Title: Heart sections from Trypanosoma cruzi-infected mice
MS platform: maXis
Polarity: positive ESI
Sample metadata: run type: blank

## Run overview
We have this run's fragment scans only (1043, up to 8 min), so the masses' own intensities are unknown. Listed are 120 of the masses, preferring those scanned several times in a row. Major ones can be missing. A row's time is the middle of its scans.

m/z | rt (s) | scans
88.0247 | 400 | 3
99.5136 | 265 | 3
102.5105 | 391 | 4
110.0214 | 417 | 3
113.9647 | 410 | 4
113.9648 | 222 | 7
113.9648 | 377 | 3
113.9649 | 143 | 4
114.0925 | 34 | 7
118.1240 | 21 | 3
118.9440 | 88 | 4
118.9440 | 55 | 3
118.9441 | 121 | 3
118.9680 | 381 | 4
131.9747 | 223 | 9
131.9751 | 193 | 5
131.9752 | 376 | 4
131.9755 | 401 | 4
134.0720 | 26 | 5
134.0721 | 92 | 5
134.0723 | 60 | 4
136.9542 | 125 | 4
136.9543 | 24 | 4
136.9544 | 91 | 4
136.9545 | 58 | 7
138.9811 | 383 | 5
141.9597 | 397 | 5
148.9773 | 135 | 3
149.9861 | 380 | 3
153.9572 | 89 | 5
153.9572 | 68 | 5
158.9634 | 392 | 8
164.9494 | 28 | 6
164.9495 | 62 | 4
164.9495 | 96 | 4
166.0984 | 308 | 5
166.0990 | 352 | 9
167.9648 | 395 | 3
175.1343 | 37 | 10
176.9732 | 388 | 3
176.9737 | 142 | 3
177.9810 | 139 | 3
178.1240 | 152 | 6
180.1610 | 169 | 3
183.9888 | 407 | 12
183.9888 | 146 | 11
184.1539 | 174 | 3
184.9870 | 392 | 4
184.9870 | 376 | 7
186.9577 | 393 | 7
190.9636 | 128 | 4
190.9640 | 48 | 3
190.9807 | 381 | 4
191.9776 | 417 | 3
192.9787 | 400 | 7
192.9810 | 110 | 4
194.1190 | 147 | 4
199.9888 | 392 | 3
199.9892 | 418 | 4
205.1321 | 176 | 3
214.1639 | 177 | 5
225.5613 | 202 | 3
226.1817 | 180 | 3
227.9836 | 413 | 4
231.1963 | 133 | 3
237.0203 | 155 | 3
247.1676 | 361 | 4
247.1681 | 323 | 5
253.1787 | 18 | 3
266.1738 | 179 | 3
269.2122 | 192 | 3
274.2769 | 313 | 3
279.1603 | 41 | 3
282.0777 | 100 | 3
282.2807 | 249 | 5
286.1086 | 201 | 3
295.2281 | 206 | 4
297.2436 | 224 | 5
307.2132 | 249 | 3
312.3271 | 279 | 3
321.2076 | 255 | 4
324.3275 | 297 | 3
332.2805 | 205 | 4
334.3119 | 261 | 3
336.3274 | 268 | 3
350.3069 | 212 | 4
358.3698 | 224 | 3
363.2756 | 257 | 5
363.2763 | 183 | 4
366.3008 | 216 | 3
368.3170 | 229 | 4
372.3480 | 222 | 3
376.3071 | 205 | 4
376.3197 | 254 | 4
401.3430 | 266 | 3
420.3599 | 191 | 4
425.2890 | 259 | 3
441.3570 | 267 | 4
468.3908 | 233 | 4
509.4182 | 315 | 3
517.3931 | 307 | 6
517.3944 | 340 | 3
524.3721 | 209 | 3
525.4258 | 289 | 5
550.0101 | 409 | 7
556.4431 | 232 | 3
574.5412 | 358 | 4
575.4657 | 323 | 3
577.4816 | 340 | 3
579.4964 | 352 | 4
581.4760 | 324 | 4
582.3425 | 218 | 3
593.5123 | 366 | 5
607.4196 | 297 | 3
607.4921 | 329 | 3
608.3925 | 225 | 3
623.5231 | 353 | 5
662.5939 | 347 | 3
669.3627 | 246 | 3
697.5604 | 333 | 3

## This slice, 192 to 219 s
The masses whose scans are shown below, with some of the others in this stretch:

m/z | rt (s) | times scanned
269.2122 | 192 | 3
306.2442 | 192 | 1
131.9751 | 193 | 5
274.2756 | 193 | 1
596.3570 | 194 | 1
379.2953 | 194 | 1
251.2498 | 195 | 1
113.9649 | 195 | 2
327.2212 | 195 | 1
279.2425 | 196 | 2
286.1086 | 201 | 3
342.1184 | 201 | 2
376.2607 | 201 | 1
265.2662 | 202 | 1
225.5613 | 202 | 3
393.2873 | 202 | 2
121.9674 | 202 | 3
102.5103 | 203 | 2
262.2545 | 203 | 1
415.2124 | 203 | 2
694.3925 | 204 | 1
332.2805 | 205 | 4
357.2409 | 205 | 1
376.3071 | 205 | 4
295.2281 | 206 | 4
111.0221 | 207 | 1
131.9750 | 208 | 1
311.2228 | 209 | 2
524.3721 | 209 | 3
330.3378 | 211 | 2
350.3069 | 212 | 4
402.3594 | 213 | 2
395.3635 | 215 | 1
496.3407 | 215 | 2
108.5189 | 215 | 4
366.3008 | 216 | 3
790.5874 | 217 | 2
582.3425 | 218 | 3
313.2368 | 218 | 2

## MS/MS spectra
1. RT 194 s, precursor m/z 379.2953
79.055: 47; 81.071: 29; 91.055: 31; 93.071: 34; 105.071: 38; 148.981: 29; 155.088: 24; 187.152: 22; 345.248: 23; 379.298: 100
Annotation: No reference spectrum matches. Ranked ion formulas (unconfirmed): C22H39N2O3+, score 0.18. Small ions: 105.071 C8H9+, 93.071 C7H9+, 91.055 C7H7+, 81.071 C6H9+, 79.055 C6H7+.

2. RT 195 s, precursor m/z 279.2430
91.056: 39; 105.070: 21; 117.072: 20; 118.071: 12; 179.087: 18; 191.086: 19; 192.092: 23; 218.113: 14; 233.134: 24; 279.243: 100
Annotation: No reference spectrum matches. Formula: undetermined.

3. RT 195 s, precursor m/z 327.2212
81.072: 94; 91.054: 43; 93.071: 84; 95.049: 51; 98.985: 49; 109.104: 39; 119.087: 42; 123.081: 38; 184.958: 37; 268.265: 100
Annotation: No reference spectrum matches. Formula: undetermined. Small ions: 93.071 C7H9+.

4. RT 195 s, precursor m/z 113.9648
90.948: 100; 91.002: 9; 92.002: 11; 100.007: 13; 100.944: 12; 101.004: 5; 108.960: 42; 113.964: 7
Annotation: Reads as iron adduct ion (FeC2H4NO+). Confidence 0.96.

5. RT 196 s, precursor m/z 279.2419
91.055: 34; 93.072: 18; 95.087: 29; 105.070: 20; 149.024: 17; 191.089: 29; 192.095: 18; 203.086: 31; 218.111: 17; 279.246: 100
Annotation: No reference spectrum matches. Formula: undetermined. Small ions: 93.072 C7H9+.

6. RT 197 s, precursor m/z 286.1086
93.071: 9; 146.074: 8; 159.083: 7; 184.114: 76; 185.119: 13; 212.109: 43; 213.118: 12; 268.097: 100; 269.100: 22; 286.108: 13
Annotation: Likely formula C16H15NO4 ([M+H]+, ion C16H16NO4+). Confidence 0.73. Class: Coumarins and derivatives.
Possible structures for C16H15NO4 [M+H]+ (probability): Coumarin 343, O=C(O)c1cc2cc3c4c(c2oc1=O)CCCN4CCC3, p=0.49 | something else, p=0.51
Assigned peaks: 93.071 = C7H9+ | 184.114 = C13H14N+ | 212.109 = C14H14NO+ loss of C2H2O3 | 268.097 = C16H14NO3+ loss of H2O | 286.108 = C16H16NO4+ precursor

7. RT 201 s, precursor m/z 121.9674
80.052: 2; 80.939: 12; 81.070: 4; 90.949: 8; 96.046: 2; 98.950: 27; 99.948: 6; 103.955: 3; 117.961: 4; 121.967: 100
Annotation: Likely inorganic or metal-containing ion. Confidence 0.80.

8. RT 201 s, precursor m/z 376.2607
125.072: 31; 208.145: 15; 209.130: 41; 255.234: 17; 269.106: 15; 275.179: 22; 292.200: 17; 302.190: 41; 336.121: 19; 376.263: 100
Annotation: [M+H]+ of C21H33N3O3; best candidate, uncertain: CC(C)(C)C(=O)Nc1cc(NC(=O)C(C)(C)C)cc(NC(=O)C(C)(C)C)c1. Confidence 0.65. Class: Benzene and substituted derivatives. A better scan would help confirm this.
Possible structures for C21H33N3O3 [M+H]+ (probability): CC(C)(C)C(=O)Nc1cc(NC(=O)C(C)(C)C)cc(NC(=O)C(C)(C)C)c1, p=0.65 | something else, p=0.35
Assigned peaks: 125.072 = C6H9N2O+ | 208.145 = C11H18N3O+ | 209.130 = C11H17N2O2+ | 255.234 = C16H31O2+ | 292.200 = C16H26N3O2+ loss of C5H8O | 376.263 = C21H34N3O3+ precursor

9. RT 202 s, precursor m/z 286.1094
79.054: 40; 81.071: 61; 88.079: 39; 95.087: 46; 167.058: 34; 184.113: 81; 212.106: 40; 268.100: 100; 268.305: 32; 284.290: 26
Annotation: Best ion formula, uncertain: C16H16NO4+. A better scan would help confirm this. Some main peaks are unassigned, so the spectrum may be mixed.

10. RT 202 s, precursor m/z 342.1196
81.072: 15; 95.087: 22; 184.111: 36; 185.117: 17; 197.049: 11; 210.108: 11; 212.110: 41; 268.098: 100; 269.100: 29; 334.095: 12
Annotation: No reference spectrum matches. Formula: undetermined.

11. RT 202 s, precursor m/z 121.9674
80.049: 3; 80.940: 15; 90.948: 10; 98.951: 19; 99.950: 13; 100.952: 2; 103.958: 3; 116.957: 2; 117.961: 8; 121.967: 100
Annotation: Likely inorganic or metal-containing ion. Confidence 0.80.

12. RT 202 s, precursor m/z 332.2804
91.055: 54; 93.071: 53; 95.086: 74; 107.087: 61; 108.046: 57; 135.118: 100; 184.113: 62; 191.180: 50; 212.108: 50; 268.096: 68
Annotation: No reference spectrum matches. Formula: undetermined. Small ions: 107.087 C8H11+, 95.086 C7H11+, 93.071 C7H9+, 91.055 C7H7+.

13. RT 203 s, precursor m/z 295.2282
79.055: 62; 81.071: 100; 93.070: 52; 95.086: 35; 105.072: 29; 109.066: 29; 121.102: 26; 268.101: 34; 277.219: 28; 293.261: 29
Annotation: Ion formula C18H31O3+; adduct and structure open.

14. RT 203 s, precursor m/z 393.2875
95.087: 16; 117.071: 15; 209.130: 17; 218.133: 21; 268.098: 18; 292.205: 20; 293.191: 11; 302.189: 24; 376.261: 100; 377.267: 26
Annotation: Appears at about the same time as scan 8, and together they fit one molecule, C21H33N3O3, as [M+H]+ there and [M+NH4]+ here. [M+NH4]+ of C21H33N3O3; best candidate, uncertain: CC(C)(C)C(=O)Nc1cc(NC(=O)C(C)(C)C)cc(NC(=O)C(C)(C)C)c1. Confidence 0.61. Class: Benzene and substituted derivatives. A better scan would help confirm this.
Possible structures for C21H33N3O3 [M+NH4]+ (probability): CC(C)(C)C(=O)Nc1cc(NC(=O)C(C)(C)C)cc(NC(=O)C(C)(C)C)c1, p=0.61 | N-[3,5-bis(2-methylbutanoylamino)phenyl]-2-methylbutanamide, CCC(C)C(=O)Nc1cc(NC(=O)C(C)CC)cc(NC(=O)C(C)CC)c1, p=0.04 | something else, p=0.35
Assigned peaks: 95.087 = C7H11+ | 117.071 = C9H9+ | 209.130 = C11H17N2O2+ | 376.261 = C21H34N3O3+ loss of NH3

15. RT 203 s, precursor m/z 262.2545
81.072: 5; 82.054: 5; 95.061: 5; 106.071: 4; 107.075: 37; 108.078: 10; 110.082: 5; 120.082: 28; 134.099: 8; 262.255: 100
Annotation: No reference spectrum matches. Formula: undetermined.

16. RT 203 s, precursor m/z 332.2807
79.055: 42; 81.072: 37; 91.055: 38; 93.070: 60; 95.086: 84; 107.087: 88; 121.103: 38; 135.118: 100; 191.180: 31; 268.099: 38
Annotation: Best ion formula, uncertain: C18H38NO4+. Confidence 0.60.
Assigned peaks: 79.055 = C6H7+ | 81.072 = C6H9+ | 91.055 = C7H7+ | 93.070 = C7H9+ | 95.086 = C7H11+ | 107.087 = C8H11+ | 135.118 = C10H15+

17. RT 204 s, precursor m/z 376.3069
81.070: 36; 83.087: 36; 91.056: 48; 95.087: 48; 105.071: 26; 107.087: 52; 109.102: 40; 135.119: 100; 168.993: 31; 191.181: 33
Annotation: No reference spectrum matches. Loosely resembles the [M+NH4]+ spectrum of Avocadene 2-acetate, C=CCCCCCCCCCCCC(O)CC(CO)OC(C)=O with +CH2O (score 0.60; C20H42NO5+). Ranked ion formulas (unconfirmed): C20H42NO5+, score 0.48. Small ions: 135.119 C10H15+, 109.102 C8H13+, 107.087 C8H11+, 95.087 C7H11+, 83.087 C6H11+.

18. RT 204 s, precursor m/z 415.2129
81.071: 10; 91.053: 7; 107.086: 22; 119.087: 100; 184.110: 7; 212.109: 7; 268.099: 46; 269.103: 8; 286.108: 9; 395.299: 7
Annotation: Best ion formula, uncertain: C24H31O6+. Confidence 0.88.
Assigned peaks: 81.071 = C6H9+ | 91.053 = C7H7+ | 107.086 = C8H11+ | 119.087 = C9H11+

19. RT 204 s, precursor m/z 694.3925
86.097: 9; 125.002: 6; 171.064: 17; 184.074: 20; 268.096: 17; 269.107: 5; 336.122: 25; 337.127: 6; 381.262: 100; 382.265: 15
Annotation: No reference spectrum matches. Ranked ion formulas (unconfirmed): C38H57NNaO9+, score 0.10. Small ions: 86.097 C5H12N+.

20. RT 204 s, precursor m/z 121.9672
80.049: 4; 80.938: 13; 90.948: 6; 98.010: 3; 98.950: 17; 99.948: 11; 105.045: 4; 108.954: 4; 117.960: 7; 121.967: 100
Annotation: Likely inorganic or metal-containing ion. Confidence 0.80.

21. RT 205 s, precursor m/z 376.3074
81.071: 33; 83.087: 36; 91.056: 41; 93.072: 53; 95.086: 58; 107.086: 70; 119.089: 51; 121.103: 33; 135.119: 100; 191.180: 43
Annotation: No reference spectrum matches. Formula: undetermined. Small ions: 121.103 C9H13+, 107.086 C8H11+, 95.086 C7H11+, 93.072 C7H9+, 83.087 C6H11+, 81.071 C6H9+.

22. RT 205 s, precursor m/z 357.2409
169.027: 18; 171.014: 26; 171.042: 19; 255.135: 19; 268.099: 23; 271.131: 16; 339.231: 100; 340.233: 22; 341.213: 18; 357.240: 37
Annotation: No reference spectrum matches. Ranked ion formulas (unconfirmed): C18H33N2O5+, score 0.12. Neutral losses: H2O to 339.231.

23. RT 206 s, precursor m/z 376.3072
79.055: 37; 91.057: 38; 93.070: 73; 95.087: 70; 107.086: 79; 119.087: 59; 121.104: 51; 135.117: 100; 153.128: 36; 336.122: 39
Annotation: Best ion formula, uncertain: C20H42NO5+. Confidence 0.64.
Assigned peaks: 79.055 = C6H7+ | 93.070 = C7H9+ | 95.087 = C7H11+ | 107.086 = C8H11+ | 119.087 = C9H11+ | 135.117 = C10H15+ | 153.128 = C10H17O+

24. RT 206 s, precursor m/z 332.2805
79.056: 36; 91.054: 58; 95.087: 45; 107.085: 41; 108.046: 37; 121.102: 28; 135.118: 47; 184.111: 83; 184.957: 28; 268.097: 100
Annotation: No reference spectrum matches. Formula: undetermined. Small ions: 121.102 C9H13+, 95.087 C7H11+, 91.054 C7H7+.

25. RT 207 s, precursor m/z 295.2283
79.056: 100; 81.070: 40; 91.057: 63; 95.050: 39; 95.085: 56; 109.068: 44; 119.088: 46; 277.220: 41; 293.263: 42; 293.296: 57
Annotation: Ion formula C18H31O3+; adduct and structure open. Some main peaks are unassigned, so the spectrum may be mixed.

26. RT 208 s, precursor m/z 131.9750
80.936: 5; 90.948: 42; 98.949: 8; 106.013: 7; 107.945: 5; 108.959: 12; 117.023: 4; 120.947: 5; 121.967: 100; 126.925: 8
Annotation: Likely inorganic or metal-containing ion. Confidence 0.80.

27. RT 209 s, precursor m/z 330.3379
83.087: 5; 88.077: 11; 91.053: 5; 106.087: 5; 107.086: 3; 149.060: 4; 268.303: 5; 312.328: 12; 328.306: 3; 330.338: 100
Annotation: Best ion formula, uncertain: C20H44NO2+. Confidence 0.87.
Possible structures (probability): eicosanoate, CCCCCCCCCCCCCCCCCCCC(=O)O as [M+NH4]+, p=0.24 | N,N-dimethyl-Safingol, CCCCCCCCCCCCCCCC(O)C(CO)N(C)C as [M+H]+, p=0.05 | something else, p=0.71
Assigned peaks: 83.087 = C6H11+ | 88.077 = C4H10NO+ | 106.087 = C4H12NO2+ | 107.086 = C8H11+ | 312.328 = C20H42NO+ loss of H2O | 330.338 = C20H44NO2+ precursor

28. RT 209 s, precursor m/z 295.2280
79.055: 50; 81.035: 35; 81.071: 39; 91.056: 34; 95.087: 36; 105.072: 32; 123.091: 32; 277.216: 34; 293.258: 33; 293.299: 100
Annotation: Ion formula C18H31O3+; adduct and structure open. Some main peaks are unassigned, so the spectrum may be mixed.

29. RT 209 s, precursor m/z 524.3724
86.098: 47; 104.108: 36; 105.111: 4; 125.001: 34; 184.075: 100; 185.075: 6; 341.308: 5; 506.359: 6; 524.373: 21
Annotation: Lipid: LPC 18:0 (C26H54NO7P, [M+H]+).
Assigned peaks: 86.098 = C5H12N+ | 104.108 = C5H14NO+ | 125.001 = C2H6O4P+ | 506.359 = C26H53NO6P+ loss of H2O | 524.373 = C26H55NO7P+ precursor

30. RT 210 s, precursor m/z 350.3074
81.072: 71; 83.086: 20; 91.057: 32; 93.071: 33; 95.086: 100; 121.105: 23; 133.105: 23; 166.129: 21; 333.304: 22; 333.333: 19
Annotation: Best ion formula, uncertain: C22H40NO2+. Some main peaks are unassigned, so the spectrum may be mixed.

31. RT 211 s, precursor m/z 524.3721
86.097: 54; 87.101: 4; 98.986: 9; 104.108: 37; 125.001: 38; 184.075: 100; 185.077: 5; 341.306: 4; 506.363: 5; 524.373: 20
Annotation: Lipid: LPC 18:0 (C26H54NO7P, [M+H]+). Branching and the place of the chain on the backbone are not determined.
Assigned peaks: 86.097 = C5H12N+ | 98.986 = H4O4P+ | 104.108 = C5H14NO+ | 125.001 = C2H6O4P+ | 341.306 = C21H41O3+ | 506.363 = C26H53NO6P+ loss of H2O | 524.373 = C26H55NO7P+ precursor

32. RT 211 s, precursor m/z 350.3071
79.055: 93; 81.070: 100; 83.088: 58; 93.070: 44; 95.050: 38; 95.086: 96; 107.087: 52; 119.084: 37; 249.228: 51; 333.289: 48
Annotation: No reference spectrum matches. Ranked ion formulas (unconfirmed): C22H40NO2+, score 0.47. Small ions: 107.087 C8H11+, 95.086 C7H11+, 81.070 C6H9+, 79.055 C6H7+.

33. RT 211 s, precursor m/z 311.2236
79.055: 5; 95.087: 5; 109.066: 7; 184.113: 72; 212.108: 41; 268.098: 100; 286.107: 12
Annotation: Best ion formula, uncertain: C18H31O4+. A better scan would help confirm this. Some main peaks are unassigned, so the spectrum may be mixed.

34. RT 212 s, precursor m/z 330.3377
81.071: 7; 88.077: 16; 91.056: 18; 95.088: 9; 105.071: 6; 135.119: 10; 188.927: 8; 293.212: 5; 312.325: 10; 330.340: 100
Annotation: Best ion formula, uncertain: C20H44NO2+.

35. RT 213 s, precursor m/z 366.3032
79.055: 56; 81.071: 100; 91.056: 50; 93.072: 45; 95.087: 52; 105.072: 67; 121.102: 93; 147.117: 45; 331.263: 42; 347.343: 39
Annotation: Best ion formula, uncertain: C22H40NO3+. Some main peaks are unassigned, so the spectrum may be mixed.

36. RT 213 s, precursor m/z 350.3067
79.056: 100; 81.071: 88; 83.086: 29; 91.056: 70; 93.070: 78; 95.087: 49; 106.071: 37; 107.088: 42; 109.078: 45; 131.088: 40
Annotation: Best ion formula, uncertain: C22H40NO2+. Some main peaks are unassigned, so the spectrum may be mixed.

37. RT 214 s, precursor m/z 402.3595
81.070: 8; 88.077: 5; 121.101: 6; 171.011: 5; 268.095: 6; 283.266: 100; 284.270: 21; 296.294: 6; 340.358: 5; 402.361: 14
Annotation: Tentatively 2-hexadecanoyloxyethyl-bis(2-hydroxyethyl)-methylazanium, CCCCCCCCCCCCCCCC(=O)OCC[N+](C)(CCO)CCO or a related isomer (C23H48NO4, [M]+). A better scan would help confirm this. Confidence 0.60.
Assigned peaks: 81.070 = C6H9+ | 88.077 = C4H10NO+ | 121.101 = C9H13+ | 283.266 = C18H35O2+ | 296.294 = C19H38NO+ | 340.358 = C22H46NO+ loss of CH2O3 | 402.361 = C23H48NO4+ precursor

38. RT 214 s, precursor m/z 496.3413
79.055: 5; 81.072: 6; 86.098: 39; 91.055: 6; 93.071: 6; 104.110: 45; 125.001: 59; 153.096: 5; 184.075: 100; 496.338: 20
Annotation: Ion formula C24H51NO7P+; adduct and structure open. Confidence 1.00. Class: Glycerophospholipids.
Assigned peaks: 79.055 = C6H7+ | 91.055 = C7H7+ | 93.071 = C7H9+ | 125.001 = C2H6O4P+ | 496.338 = C24H51NO7P+ precursor

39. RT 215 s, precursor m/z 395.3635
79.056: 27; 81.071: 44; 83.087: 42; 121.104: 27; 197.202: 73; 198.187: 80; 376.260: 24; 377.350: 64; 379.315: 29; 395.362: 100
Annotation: The ion at 198.187 would be the monomer if this is a proton-bound dimer. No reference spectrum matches. Ranked ion formulas (unconfirmed): C24H47N2O2+, score 0.88. Top candidate: [M+H]+ of C24H46N2O2. Under C24H47N2O2+: fragment formulas: 377.350 C24H45N2O+, 198.187 C12H24NO+, 197.202 C12H25N2+, 83.087 C6H11+, 81.071 C6H9+.

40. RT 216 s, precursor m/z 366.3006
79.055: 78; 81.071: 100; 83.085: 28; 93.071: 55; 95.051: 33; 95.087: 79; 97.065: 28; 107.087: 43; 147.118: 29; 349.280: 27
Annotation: Ion formula C22H40NO3+; adduct and structure open. Confidence 0.97.
Assigned peaks: 79.055 = C6H7+ | 81.071 = C6H9+ | 83.085 = C6H11+ | 93.071 = C7H9+ | 95.051 = C6H7O+ | 97.065 = C6H9O+ | 107.087 = C8H11+ | 147.118 = C11H15+

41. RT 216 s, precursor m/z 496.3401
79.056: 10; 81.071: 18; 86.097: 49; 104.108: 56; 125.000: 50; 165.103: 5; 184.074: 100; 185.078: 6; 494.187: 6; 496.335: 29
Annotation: Fragments are those of a lysophosphatidylcholine. Mass fits LPC 16:0, C24H50NO7P, as [M+H]+.
Assigned peaks: 79.056 = C6H7+ | 81.071 = C6H9+ | 86.097 = C5H12N+ | 104.108 = C5H14NO+ | 125.000 = C2H6O4P+ | 184.074 = C5H15NO4P+ | 496.335 = C24H51NO7P+ precursor

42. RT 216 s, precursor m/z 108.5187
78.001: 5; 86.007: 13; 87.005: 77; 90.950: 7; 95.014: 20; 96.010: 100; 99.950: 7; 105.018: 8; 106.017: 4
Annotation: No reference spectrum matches. Formula: undetermined.

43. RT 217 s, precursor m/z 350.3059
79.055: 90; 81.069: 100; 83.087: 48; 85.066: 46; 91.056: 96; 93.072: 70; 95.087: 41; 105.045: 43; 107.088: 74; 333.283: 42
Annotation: Likely the lipid NAE 20:3 (C22H39NO2, [M+H]+). Some main peaks are unassigned, so the spectrum may be mixed.

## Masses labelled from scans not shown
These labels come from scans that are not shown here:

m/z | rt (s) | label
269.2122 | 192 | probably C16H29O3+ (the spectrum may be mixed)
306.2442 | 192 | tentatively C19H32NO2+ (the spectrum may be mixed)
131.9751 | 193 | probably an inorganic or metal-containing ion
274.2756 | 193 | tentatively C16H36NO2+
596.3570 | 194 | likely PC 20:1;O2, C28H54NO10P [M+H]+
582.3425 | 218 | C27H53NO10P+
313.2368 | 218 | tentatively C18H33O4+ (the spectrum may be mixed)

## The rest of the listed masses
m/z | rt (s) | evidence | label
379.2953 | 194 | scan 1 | no label
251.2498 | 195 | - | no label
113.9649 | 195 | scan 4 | probably an iron adduct ion
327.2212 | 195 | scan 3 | no label
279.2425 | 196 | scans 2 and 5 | no label
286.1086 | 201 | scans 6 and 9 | probably C16H15NO4 [M+H]+
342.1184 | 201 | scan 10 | no label
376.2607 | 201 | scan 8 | tentatively CC(C)(C)C(=O)Nc1cc(NC(=O)C(C)(C)C)cc(NC(=O)C(C)(C)C)c1, C21H33N3O3 [M+H]+, usually a lab contaminant
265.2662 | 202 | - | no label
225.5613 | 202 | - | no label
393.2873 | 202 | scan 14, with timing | probably [M+NH4]+ of the molecule that gives 376.2607 (C21H33N3O3), usually a lab contaminant
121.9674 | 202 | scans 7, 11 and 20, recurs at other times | probably an inorganic or metal-containing ion (perhaps background, or a peak's tail)
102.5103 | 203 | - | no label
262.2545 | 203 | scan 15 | no label
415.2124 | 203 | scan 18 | tentatively C24H31O6+
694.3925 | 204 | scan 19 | no label
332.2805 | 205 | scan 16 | tentatively C18H38NO4+
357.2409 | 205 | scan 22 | no label
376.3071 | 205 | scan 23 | tentatively C20H42NO5+
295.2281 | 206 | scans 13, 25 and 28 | probably C18H31O3+
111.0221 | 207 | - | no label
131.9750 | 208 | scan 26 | probably an inorganic or metal-containing ion
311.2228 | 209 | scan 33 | tentatively C18H31O4+ (the spectrum may be mixed)
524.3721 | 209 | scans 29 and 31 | LPC 18:0, C26H54NO7P [M+H]+
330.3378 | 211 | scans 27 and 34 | tentatively C20H44NO2+
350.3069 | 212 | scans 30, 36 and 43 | likely NAE 20:3, C22H39NO2 [M+H]+ (the spectrum may be mixed)
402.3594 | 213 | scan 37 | tentatively 2-hexadecanoyloxyethyl-bis(2-hydroxyethyl)-methylazanium or an isomer, C23H48NO4 [M]+, usually a lab contaminant
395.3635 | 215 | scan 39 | no label
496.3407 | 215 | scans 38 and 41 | LPC 16:0, C24H50NO7P [M+H]+
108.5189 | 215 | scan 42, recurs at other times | no label (perhaps background, or a peak's tail)
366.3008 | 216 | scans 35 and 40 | tentatively C22H40NO3+ (the spectrum may be mixed)
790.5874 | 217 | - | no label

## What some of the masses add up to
- At 201 s, 2 masses probably come from one molecule, tentatively CC(C)(C)C(=O)Nc1cc(NC(=O)C(C)(C)C)cc(NC(=O)C(C)(C)C)c1 (C21H33N3O3), usually a lab contaminant: 376.2607 [M+H]+ and 393.2873 [M+NH4]+.